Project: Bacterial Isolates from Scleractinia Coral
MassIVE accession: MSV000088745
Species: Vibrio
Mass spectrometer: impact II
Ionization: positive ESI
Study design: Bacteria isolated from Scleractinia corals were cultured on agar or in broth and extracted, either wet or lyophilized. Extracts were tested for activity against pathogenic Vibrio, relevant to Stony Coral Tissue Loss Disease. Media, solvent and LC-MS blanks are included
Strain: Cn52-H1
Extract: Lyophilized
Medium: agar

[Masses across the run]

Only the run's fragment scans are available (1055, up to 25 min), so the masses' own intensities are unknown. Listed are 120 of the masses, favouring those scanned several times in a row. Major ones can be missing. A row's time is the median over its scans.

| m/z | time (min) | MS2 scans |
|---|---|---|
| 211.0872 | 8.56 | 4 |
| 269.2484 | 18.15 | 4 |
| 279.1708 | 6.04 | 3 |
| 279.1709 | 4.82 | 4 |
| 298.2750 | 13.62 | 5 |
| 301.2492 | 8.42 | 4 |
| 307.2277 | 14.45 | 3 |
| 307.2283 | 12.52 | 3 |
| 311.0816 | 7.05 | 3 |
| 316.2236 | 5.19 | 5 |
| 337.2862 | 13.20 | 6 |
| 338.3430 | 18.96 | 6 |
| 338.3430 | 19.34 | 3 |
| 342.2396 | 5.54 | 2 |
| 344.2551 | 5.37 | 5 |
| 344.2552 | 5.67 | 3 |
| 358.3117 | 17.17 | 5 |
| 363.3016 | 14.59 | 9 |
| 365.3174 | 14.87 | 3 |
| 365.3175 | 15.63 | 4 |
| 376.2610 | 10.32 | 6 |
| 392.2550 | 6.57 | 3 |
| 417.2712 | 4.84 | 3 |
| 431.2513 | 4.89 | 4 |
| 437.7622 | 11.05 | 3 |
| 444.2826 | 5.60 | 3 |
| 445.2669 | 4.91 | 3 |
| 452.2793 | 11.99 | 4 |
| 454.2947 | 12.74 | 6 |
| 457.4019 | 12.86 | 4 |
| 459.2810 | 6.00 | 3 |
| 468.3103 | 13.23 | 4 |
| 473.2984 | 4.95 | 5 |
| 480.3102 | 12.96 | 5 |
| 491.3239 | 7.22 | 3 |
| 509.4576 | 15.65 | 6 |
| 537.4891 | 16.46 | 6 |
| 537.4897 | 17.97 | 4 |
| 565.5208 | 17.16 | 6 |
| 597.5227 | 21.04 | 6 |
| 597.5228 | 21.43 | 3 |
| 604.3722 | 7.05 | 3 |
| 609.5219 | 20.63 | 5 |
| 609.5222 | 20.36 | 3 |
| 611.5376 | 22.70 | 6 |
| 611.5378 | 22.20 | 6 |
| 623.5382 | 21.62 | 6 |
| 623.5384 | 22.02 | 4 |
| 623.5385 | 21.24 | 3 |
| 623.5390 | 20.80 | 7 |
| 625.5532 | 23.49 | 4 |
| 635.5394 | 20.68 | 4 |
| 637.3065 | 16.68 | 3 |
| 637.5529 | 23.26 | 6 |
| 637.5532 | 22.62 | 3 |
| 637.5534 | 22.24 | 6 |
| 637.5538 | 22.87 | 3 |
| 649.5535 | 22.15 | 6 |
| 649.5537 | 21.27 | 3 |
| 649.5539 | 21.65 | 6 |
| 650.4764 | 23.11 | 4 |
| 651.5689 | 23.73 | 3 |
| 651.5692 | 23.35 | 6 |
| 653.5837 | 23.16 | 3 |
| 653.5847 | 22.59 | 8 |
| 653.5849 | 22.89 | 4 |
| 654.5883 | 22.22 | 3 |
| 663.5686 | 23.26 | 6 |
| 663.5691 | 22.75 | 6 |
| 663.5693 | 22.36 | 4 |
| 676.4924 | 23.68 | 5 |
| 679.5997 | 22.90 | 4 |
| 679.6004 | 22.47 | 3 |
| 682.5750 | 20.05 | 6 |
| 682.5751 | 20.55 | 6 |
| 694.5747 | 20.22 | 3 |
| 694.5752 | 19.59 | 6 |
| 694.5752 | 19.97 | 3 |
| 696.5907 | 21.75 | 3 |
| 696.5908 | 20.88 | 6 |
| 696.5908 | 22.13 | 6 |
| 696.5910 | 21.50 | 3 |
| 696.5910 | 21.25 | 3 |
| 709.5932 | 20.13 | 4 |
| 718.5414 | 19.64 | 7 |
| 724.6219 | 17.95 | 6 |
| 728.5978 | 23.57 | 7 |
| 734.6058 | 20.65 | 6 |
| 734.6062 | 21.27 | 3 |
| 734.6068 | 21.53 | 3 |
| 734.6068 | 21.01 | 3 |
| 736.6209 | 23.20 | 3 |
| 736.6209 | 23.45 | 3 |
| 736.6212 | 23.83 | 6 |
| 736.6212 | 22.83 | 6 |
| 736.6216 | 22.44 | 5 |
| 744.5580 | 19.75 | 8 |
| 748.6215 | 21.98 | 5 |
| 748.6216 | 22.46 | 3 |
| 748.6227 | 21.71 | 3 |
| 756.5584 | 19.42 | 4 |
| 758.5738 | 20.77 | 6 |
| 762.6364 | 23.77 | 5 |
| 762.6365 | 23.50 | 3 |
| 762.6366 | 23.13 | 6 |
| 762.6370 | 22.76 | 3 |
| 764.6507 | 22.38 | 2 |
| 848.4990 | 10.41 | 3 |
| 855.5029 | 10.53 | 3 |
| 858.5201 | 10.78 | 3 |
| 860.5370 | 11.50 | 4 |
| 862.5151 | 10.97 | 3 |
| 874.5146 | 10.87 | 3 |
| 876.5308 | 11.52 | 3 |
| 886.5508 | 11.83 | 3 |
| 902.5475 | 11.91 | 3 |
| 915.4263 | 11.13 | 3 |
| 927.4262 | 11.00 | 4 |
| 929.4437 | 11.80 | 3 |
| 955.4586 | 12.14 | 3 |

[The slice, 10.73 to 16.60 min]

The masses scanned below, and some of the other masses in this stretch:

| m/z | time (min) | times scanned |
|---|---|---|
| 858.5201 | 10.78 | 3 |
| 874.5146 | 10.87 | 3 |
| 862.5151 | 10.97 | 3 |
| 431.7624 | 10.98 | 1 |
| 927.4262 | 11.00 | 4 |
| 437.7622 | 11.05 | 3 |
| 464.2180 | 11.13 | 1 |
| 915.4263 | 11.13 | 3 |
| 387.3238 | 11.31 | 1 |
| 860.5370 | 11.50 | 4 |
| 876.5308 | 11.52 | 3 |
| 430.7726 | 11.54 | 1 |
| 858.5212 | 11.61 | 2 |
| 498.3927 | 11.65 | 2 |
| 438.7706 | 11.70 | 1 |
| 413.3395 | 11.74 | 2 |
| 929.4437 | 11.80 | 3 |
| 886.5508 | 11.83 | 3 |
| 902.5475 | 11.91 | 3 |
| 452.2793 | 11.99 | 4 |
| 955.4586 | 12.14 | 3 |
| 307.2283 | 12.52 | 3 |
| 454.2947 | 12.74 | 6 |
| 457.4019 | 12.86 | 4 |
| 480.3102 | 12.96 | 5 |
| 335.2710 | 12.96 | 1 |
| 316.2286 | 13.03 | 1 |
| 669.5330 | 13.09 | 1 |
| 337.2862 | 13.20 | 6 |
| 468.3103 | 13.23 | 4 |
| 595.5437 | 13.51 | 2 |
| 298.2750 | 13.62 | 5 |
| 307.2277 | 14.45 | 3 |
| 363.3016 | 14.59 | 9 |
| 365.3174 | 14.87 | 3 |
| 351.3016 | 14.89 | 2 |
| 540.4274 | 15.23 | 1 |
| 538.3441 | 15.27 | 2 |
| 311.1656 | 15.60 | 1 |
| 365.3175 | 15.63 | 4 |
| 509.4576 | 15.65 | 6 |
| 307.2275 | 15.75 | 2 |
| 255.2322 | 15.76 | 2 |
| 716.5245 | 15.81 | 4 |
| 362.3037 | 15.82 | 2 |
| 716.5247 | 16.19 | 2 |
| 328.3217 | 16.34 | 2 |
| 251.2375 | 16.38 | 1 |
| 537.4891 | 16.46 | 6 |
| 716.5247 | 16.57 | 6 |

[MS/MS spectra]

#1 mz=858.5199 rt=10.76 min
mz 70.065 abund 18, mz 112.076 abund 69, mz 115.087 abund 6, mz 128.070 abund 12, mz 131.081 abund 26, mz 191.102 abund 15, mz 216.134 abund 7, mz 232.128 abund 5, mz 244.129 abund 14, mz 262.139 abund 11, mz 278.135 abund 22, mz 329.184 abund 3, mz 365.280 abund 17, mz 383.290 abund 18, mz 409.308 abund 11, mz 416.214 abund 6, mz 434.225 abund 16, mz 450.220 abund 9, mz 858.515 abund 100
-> Ion formula probably C40H72N7O13+. (p = 0.54).
Annotated peaks: m/z 70.065 C4H8N+ | m/z 112.076 C6H10NO+ | m/z 115.087 C5H11N2O+ | m/z 128.070 C6H10NO2+ | m/z 131.081 C5H11N2O2+ | m/z 191.102 C7H15N2O4+ | m/z 216.134 C9H18N3O3+ | m/z 232.128 C9H18N3O4+ | m/z 262.139 C10H20N3O5+ | m/z 365.280 C21H37N2O3+ | m/z 416.214 C17H30N5O7+ | m/z 858.515 C40H72N7O13+ (precursor)

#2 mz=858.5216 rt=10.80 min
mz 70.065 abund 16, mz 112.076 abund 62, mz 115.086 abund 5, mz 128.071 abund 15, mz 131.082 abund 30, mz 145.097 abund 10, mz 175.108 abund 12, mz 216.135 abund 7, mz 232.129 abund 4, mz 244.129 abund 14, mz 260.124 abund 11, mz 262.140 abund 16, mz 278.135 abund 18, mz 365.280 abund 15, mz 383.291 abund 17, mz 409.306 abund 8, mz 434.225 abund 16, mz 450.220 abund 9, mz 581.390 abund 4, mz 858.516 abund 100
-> Ion formula probably C40H72N7O13+. (p = 0.54).
Annotated peaks: m/z 70.065 C4H8N+ | m/z 112.076 C6H10NO+ | m/z 115.086 C5H11N2O+ | m/z 128.071 C6H10NO2+ | m/z 131.082 C5H11N2O2+ | m/z 145.097 C6H13N2O2+ | m/z 175.108 C7H15N2O3+ | m/z 216.135 C9H18N3O3+ | m/z 232.129 C9H18N3O4+ | m/z 260.124 C10H18N3O5+ | m/z 365.280 C21H37N2O3+ | m/z 434.225 C17H32N5O8+ | m/z 858.516 C40H72N7O13+ (precursor)

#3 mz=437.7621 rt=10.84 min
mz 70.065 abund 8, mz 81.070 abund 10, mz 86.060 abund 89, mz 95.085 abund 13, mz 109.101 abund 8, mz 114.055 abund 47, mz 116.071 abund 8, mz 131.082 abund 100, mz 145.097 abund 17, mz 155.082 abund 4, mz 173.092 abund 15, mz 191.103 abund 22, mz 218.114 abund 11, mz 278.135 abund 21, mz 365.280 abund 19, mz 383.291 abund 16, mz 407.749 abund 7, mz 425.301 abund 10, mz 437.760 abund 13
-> Low-mass fragments fit 173.092 C7H13N2O3+, 145.097 C6H13N2O2+, 131.082 C5H11N2O2+, 116.071 C5H10NO2+, 114.055 C5H8NO2+, 109.101 C8H13+, 95.085 C7H11+, 86.060 C4H8NO+, 81.070 C6H9+, 70.065 C4H8N+.

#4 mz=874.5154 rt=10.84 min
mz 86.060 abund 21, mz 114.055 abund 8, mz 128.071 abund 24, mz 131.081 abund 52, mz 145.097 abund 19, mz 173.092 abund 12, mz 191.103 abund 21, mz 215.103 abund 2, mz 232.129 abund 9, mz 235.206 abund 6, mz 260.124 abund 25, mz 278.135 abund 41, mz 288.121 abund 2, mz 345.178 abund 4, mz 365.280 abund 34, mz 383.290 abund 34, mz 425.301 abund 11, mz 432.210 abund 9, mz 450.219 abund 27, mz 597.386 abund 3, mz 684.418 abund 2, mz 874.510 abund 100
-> Ion formula probably C40H72N7O14+. (p = 0.59).
Annotated peaks: m/z 86.060 C4H8NO+ | m/z 114.055 C5H8NO2+ | m/z 128.071 C6H10NO2+ | m/z 131.081 C5H11N2O2+ | m/z 145.097 C6H13N2O2+ | m/z 173.092 C7H13N2O3+ | m/z 191.103 C7H15N2O4+ | m/z 215.103 C9H15N2O4+ | m/z 235.206 C16H27O+ | m/z 365.280 C21H37N2O3+ | m/z 432.210 C17H30N5O8+ | m/z 874.510 C40H72N7O14+ (precursor)
Structure candidates for C40H71N7O14 [M+H]+, most likely first: CCCCCCC=CCCCCCC(O)CC(=O)NC(CCCN(O)C(C)=O)C(=O)NC(CCCN(O)C(C)=O)C(=O)NC(CO)C(=O)NC(CCCN(O)C(C)=O)C(=O)O (in silico) (12%) | other (88%)

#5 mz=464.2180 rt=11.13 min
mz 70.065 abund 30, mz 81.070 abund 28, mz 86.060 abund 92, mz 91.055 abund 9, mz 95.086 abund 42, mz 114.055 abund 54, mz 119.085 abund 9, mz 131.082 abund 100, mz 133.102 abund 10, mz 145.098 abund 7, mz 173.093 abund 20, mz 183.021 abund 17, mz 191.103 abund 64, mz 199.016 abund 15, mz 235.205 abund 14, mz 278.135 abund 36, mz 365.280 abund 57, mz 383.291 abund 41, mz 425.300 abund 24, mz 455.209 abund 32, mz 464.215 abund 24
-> Low-mass fragments fit 133.102 C10H13+, 131.082 C5H11N2O2+, 119.085 C9H11+, 114.055 C5H8NO2+, 95.086 C7H11+, 91.055 C7H7+, 86.060 C4H8NO+, 81.070 C6H9+, 70.065 C4H8N+.

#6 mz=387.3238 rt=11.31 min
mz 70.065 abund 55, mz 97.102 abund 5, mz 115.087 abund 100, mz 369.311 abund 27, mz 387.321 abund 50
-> Tentatively 3-hydroxyhexadecanoyl ornithine, CCCCCCCCCCCCCC(O)CC(=O)NC(CCCN)C(=O)O or a related isomer (C21H42N2O4, [M+H]+). (p = 0.55).
Annotated peaks: m/z 70.065 C4H8N+ | m/z 115.087 C5H11N2O+ | m/z 369.311 C21H41N2O3+ (H2O lost) | m/z 387.321 C21H43N2O4+ (precursor)

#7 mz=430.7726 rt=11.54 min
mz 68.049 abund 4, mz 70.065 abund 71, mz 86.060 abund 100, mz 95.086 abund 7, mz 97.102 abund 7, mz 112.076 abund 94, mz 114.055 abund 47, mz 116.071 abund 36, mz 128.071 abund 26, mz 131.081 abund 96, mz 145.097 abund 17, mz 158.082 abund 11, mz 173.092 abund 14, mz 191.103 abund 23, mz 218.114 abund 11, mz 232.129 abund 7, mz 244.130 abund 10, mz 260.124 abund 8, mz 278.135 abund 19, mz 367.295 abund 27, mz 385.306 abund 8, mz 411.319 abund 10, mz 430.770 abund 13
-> Low-mass fragments fit 173.092 C7H13N2O3+, 145.097 C6H13N2O2+, 131.081 C5H11N2O2+, 128.071 C6H10NO2+, 116.071 C5H10NO2+, 114.055 C5H8NO2+, 112.076 C6H10NO+, 97.102 C7H13+, 95.086 C7H11+, 86.060 C4H8NO+, 70.065 C4H8N+.

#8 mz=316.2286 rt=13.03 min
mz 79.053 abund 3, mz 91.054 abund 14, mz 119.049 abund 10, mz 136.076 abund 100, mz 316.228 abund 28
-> Composition C20H30NO2+; not identified further. A better scan would help confirm this. (p = 0.91).
Annotated peaks: m/z 91.054 C7H7+ | m/z 119.049 C8H7O+ | m/z 136.076 C8H10NO+ | m/z 316.228 C20H30NO2+ (precursor)

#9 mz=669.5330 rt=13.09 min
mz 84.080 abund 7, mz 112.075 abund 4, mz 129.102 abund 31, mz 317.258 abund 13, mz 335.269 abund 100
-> Ion formula probably C40H69N4O4+. (p = 0.74).
Annotated peaks: m/z 84.080 C5H10N+ | m/z 129.102 C6H13N2O+ | m/z 317.258 C20H33N2O+ | m/z 335.269 C20H35N2O2+

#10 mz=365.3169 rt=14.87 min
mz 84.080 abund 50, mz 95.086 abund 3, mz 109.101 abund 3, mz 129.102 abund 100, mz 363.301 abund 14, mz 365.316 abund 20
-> Likely formula C22H40N2O2 ([M+H]+, ion C22H41N2O2+). (p = 0.77). Likely class: Carboxylic acids and derivatives.
Annotated peaks: m/z 84.080 C5H10N+ | m/z 129.102 C6H13N2O+ | m/z 365.316 C22H41N2O2+ (precursor)
Structure candidates for C22H40N2O2 [M+H]+, most likely first: CCCCCCCCCCCCCC=CC(=O)NC1CCCCNC1=O (in silico) (17%) | other (83%)

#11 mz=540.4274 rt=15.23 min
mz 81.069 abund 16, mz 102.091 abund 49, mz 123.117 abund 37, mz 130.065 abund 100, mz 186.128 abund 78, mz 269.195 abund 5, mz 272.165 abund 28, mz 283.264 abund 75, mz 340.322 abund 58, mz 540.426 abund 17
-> Composition C31H58NO6+; not identified further. A better scan would help confirm this. (p = 0.97).
Annotated peaks: m/z 81.069 C6H9+ | m/z 102.091 C5H12NO+ | m/z 123.117 C9H15+ | m/z 130.065 C9H8N+ | m/z 186.128 C13H16N+ | m/z 272.165 C17H22NO2+ | m/z 283.264 C18H35O2+ | m/z 340.322 C21H42NO2+ | m/z 540.426 C31H58NO6+ (precursor)

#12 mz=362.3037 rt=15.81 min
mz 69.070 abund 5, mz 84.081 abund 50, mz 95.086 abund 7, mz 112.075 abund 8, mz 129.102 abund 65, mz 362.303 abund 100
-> Low-mass fragments fit 129.102 C6H13N2O+, 95.086 C7H11+, 84.081 C5H10N+, 69.070 C5H9+.

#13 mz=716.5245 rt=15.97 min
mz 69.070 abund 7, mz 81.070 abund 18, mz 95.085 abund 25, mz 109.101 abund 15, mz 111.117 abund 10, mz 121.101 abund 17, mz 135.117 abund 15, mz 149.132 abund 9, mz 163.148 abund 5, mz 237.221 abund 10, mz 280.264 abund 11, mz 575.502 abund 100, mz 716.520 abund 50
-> Level 3: PE 34:2 | C39H74NO8P | [M+H]+. Sum composition; the individual chains are not resolved.
Annotated peaks: m/z 69.070 C5H9+ | m/z 81.070 C6H9+ | m/z 95.085 C7H11+ | m/z 109.101 C8H13+ | m/z 111.117 C8H15+ | m/z 121.101 C9H13+ | m/z 135.117 C10H15+ | m/z 149.132 C11H17+ | m/z 163.148 C12H19+ | m/z 237.221 C16H29O+ | m/z 280.264 C18H34NO+ | m/z 575.502 C37H67O4+ | m/z 716.520 C39H75NO8P+ (precursor)

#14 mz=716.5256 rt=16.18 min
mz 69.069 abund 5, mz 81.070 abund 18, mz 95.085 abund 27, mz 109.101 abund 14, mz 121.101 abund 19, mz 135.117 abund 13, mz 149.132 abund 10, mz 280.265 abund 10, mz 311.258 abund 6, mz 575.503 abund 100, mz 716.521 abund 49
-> PE 34:2, C39H74NO8P, [M+H]+; phosphatidylethanolamine by its class-specific fragments.
Annotated peaks: m/z 69.069 C5H9+ | m/z 81.070 C6H9+ | m/z 95.085 C7H11+ | m/z 109.101 C8H13+ | m/z 121.101 C9H13+ | m/z 135.117 C10H15+ | m/z 149.132 C11H17+ | m/z 311.258 C19H35O3+ | m/z 575.503 C37H67O4+ | m/z 716.521 C39H75NO8P+ (precursor)

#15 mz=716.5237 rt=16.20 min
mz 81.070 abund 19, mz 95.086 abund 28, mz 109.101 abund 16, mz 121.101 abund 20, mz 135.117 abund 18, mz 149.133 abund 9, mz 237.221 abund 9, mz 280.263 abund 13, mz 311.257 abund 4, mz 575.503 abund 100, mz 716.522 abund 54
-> Lipid: PE 34:2 (C39H74NO8P, [M+H]+).
Annotated peaks: m/z 81.070 C6H9+ | m/z 95.086 C7H11+ | m/z 109.101 C8H13+ | m/z 121.101 C9H13+ | m/z 135.117 C10H15+ | m/z 149.133 C11H17+ | m/z 237.221 C16H29O+ | m/z 280.263 C18H34NO+ | m/z 311.257 C19H35O3+ | m/z 575.503 C37H67O4+ | m/z 716.522 C39H75NO8P+ (precursor)

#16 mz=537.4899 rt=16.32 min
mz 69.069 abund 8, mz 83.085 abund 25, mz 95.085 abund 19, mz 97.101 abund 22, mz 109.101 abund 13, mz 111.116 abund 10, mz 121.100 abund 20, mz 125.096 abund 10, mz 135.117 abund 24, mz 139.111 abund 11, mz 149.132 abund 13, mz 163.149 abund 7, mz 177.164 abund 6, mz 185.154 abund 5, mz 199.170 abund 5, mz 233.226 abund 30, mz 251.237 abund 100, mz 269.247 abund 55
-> Composition C34H65O4+; not identified further. (p = 1.00).
Annotated peaks: m/z 69.069 C5H9+ | m/z 83.085 C6H11+ | m/z 95.085 C7H11+ | m/z 97.101 C7H13+ | m/z 109.101 C8H13+ | m/z 111.116 C8H15+ | m/z 121.100 C9H13+ | m/z 125.096 C8H13O+ | m/z 135.117 C10H15+ | m/z 139.111 C9H15O+ | m/z 149.132 C11H17+ | m/z 163.149 C12H19+ | m/z 177.164 C13H21+ | m/z 185.154 C11H21O2+ | m/z 199.170 C12H23O2+ | m/z 233.226 C17H29+ | m/z 251.237 C17H31O+ | m/z 269.247 C17H33O2+

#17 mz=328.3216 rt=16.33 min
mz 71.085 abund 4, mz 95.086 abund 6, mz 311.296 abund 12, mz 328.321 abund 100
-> Composition C20H42NO2+; not identified further.

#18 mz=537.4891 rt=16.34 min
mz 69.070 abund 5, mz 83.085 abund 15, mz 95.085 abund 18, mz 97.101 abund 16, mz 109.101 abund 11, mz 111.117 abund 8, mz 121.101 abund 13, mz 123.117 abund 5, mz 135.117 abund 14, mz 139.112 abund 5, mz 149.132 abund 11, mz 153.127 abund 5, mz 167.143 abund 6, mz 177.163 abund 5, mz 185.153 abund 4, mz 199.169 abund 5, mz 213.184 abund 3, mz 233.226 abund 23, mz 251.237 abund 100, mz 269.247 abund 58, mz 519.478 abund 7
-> Composition C34H65O4+; not identified further. (p = 1.00). Likely class: Fatty Acyls.
Annotated peaks: m/z 69.070 C5H9+ | m/z 83.085 C6H11+ | m/z 95.085 C7H11+ | m/z 97.101 C7H13+ | m/z 109.101 C8H13+ | m/z 111.117 C8H15+ | m/z 121.101 C9H13+ | m/z 123.117 C9H15+ | m/z 135.117 C10H15+ | m/z 139.112 C9H15O+ | m/z 149.132 C11H17+ | m/z 153.127 C10H17O+ | m/z 167.143 C11H19O+ | m/z 177.163 C13H21+ | m/z 185.153 C11H21O2+ | m/z 199.169 C12H23O2+ | m/z 233.226 C17H29+ | m/z 251.237 C17H31O+ | m/z 269.247 C17H33O2+ | m/z 519.478 C34H63O3+ (H2O lost)

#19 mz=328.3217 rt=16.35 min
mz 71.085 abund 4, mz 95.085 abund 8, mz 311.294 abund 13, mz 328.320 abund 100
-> Composition C20H42NO2+; not identified further. (p = 1.00).
Annotated peaks: m/z 71.085 C5H11+ | m/z 95.085 C7H11+ | m/z 311.294 C20H39O2+ (NH3 lost) | m/z 328.320 C20H42NO2+ (precursor)

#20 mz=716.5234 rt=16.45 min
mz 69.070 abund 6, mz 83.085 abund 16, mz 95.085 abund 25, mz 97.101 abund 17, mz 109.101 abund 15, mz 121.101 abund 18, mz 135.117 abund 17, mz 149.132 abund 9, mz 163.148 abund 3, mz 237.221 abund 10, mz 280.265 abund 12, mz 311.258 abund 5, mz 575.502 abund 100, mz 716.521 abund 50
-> Lipid: PE 34:2 (C39H74NO8P, [M+H]+).
Annotated peaks: m/z 69.070 C5H9+ | m/z 83.085 C6H11+ | m/z 95.085 C7H11+ | m/z 97.101 C7H13+ | m/z 109.101 C8H13+ | m/z 121.101 C9H13+ | m/z 135.117 C10H15+ | m/z 149.132 C11H17+ | m/z 237.221 C16H29O+ | m/z 311.258 C19H35O3+ | m/z 575.502 C37H67O4+ | m/z 716.521 C39H75NO8P+ (precursor)

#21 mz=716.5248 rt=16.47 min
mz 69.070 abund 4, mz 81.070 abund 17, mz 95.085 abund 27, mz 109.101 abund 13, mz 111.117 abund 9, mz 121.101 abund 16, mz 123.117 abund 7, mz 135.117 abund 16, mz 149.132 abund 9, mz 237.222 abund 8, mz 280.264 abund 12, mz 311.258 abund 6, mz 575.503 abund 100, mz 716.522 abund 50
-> Fragments are those of a phosphatidylethanolamine. Mass fits PE 34:2, C39H74NO8P, as [M+H]+. Sum composition; the individual chains are not resolved.
Annotated peaks: m/z 69.070 C5H9+ | m/z 81.070 C6H9+ | m/z 95.085 C7H11+ | m/z 109.101 C8H13+ | m/z 111.117 C8H15+ | m/z 121.101 C9H13+ | m/z 123.117 C9H15+ | m/z 135.117 C10H15+ | m/z 149.132 C11H17+ | m/z 237.222 C16H29O+ | m/z 280.264 C18H34NO+ | m/z 311.258 C19H35O3+ | m/z 575.503 C37H67O4+ | m/z 716.522 C39H75NO8P+ (precursor)

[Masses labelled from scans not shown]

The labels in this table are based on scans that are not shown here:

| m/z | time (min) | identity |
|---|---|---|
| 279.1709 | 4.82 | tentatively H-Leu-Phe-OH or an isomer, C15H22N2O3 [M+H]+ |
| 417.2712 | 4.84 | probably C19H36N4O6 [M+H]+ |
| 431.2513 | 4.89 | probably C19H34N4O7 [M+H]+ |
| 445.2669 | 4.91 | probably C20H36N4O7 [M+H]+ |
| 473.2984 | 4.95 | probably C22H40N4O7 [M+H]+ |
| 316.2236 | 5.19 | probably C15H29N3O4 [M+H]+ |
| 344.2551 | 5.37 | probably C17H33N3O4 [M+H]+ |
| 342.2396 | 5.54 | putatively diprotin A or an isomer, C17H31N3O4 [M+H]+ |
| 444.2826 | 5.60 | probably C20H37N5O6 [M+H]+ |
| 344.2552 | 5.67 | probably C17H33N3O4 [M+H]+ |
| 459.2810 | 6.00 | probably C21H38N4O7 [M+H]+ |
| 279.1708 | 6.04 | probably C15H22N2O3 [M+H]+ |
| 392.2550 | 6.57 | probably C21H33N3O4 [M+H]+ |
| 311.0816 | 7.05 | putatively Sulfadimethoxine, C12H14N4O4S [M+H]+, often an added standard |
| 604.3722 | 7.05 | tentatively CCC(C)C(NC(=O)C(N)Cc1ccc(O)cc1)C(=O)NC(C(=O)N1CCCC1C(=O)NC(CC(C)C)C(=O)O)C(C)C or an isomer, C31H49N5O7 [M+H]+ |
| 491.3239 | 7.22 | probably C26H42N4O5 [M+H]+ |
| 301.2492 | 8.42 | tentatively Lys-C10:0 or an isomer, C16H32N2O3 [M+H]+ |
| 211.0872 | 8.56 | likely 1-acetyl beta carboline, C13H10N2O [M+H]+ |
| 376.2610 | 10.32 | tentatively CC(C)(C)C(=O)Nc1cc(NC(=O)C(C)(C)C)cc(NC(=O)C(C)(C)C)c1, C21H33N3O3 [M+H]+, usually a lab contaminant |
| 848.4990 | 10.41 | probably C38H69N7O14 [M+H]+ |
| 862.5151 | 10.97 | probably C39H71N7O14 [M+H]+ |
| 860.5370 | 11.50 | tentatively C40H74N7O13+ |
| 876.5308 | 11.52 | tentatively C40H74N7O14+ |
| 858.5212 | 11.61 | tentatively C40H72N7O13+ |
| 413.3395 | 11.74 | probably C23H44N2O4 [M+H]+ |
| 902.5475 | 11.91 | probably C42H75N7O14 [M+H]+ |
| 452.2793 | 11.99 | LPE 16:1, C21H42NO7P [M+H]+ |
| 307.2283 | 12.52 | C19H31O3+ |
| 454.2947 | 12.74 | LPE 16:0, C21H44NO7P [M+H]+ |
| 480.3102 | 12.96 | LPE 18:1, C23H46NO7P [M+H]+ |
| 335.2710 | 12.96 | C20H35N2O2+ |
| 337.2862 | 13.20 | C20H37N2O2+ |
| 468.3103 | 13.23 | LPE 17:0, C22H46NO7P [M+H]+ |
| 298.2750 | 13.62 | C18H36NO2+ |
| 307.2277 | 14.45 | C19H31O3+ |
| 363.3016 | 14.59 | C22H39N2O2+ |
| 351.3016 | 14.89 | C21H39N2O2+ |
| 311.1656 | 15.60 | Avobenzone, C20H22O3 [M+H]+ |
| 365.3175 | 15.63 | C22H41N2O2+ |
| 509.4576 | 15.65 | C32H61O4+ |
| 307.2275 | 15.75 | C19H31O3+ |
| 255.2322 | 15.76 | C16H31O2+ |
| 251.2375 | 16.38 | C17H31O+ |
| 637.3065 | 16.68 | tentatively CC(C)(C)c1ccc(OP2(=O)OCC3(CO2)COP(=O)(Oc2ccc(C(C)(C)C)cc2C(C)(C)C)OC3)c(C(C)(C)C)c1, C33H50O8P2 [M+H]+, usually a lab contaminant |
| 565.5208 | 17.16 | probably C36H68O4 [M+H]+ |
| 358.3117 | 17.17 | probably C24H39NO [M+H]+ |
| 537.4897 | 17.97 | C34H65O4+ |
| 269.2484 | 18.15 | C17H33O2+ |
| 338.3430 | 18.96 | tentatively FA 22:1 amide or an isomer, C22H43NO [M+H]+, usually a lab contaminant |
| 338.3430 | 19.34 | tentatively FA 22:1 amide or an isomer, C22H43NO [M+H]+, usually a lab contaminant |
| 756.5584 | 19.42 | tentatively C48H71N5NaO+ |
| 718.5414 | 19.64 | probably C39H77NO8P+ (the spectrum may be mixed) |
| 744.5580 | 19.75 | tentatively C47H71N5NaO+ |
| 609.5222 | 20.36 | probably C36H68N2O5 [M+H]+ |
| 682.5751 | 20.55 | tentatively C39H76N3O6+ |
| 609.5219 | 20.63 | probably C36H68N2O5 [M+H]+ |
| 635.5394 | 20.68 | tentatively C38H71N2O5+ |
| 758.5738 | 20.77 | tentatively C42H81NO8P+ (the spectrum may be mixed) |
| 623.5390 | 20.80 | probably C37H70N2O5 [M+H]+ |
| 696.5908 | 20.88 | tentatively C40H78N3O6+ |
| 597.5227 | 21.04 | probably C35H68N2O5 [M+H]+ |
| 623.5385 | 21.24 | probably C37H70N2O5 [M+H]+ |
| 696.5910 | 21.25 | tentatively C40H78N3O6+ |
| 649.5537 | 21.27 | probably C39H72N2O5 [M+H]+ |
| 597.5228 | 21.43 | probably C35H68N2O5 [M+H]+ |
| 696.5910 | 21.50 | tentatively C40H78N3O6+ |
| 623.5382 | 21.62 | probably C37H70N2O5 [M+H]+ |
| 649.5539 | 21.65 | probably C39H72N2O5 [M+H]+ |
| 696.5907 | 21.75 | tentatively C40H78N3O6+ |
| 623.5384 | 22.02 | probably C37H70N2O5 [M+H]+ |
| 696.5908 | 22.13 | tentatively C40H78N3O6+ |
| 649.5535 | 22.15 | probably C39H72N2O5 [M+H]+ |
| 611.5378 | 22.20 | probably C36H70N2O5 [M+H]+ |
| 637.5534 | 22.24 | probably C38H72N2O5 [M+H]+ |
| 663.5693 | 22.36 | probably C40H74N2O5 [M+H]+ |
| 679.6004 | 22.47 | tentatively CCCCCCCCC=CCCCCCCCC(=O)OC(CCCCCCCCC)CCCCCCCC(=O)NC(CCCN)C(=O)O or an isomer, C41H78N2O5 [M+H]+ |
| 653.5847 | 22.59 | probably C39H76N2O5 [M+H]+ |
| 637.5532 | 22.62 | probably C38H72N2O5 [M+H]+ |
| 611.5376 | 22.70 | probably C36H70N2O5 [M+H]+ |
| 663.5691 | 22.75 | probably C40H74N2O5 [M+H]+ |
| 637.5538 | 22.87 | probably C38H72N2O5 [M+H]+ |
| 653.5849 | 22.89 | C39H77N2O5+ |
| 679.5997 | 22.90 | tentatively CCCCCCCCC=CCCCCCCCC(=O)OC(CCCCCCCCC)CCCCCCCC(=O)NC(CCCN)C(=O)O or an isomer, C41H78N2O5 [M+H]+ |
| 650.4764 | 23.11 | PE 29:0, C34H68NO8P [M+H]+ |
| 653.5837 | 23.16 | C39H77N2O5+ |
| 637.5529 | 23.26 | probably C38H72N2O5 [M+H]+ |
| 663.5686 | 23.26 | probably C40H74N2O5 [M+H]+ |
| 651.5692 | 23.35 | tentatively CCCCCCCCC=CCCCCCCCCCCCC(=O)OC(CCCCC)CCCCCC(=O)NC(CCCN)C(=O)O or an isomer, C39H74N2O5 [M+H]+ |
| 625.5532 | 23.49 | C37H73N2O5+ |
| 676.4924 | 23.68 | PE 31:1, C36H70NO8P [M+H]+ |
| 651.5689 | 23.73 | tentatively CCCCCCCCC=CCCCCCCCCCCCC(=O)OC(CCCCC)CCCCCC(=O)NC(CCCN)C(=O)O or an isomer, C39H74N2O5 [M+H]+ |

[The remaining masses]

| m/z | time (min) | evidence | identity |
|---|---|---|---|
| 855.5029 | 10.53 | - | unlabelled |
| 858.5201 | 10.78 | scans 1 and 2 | tentatively C40H72N7O13+ |
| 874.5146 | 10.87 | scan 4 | tentatively C40H72N7O14+ |
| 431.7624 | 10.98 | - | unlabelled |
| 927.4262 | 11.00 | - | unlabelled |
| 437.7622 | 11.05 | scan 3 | unlabelled |
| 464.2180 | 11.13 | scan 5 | unlabelled |
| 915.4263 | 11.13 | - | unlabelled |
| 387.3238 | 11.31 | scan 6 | tentatively 3-hydroxyhexadecanoyl ornithine or an isomer, C21H42N2O4 [M+H]+ |
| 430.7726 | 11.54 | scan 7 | unlabelled |
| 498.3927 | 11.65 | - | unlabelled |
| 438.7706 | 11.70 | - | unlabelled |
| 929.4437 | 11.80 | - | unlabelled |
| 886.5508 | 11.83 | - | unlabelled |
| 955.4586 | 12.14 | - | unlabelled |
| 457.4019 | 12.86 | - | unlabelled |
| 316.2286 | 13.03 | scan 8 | probably C20H30NO2+ |
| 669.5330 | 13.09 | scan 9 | tentatively C40H69N4O4+ |
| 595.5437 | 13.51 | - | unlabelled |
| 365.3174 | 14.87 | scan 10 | probably C22H40N2O2 [M+H]+ |
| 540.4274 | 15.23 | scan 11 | probably C31H58NO6+ |
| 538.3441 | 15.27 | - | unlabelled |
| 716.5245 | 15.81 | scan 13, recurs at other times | PE 34:2, C39H74NO8P [M+H]+ (perhaps background, or a peak's tail) |
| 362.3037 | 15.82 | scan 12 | unlabelled |
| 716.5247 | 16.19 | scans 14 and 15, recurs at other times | PE 34:2, C39H74NO8P [M+H]+ (perhaps background, or a peak's tail) |
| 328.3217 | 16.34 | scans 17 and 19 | probably C20H42NO2+ |
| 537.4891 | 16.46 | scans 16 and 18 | C34H65O4+ |
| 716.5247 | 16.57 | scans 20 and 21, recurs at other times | PE 34:2, C39H74NO8P [M+H]+ (perhaps background, or a peak's tail) |
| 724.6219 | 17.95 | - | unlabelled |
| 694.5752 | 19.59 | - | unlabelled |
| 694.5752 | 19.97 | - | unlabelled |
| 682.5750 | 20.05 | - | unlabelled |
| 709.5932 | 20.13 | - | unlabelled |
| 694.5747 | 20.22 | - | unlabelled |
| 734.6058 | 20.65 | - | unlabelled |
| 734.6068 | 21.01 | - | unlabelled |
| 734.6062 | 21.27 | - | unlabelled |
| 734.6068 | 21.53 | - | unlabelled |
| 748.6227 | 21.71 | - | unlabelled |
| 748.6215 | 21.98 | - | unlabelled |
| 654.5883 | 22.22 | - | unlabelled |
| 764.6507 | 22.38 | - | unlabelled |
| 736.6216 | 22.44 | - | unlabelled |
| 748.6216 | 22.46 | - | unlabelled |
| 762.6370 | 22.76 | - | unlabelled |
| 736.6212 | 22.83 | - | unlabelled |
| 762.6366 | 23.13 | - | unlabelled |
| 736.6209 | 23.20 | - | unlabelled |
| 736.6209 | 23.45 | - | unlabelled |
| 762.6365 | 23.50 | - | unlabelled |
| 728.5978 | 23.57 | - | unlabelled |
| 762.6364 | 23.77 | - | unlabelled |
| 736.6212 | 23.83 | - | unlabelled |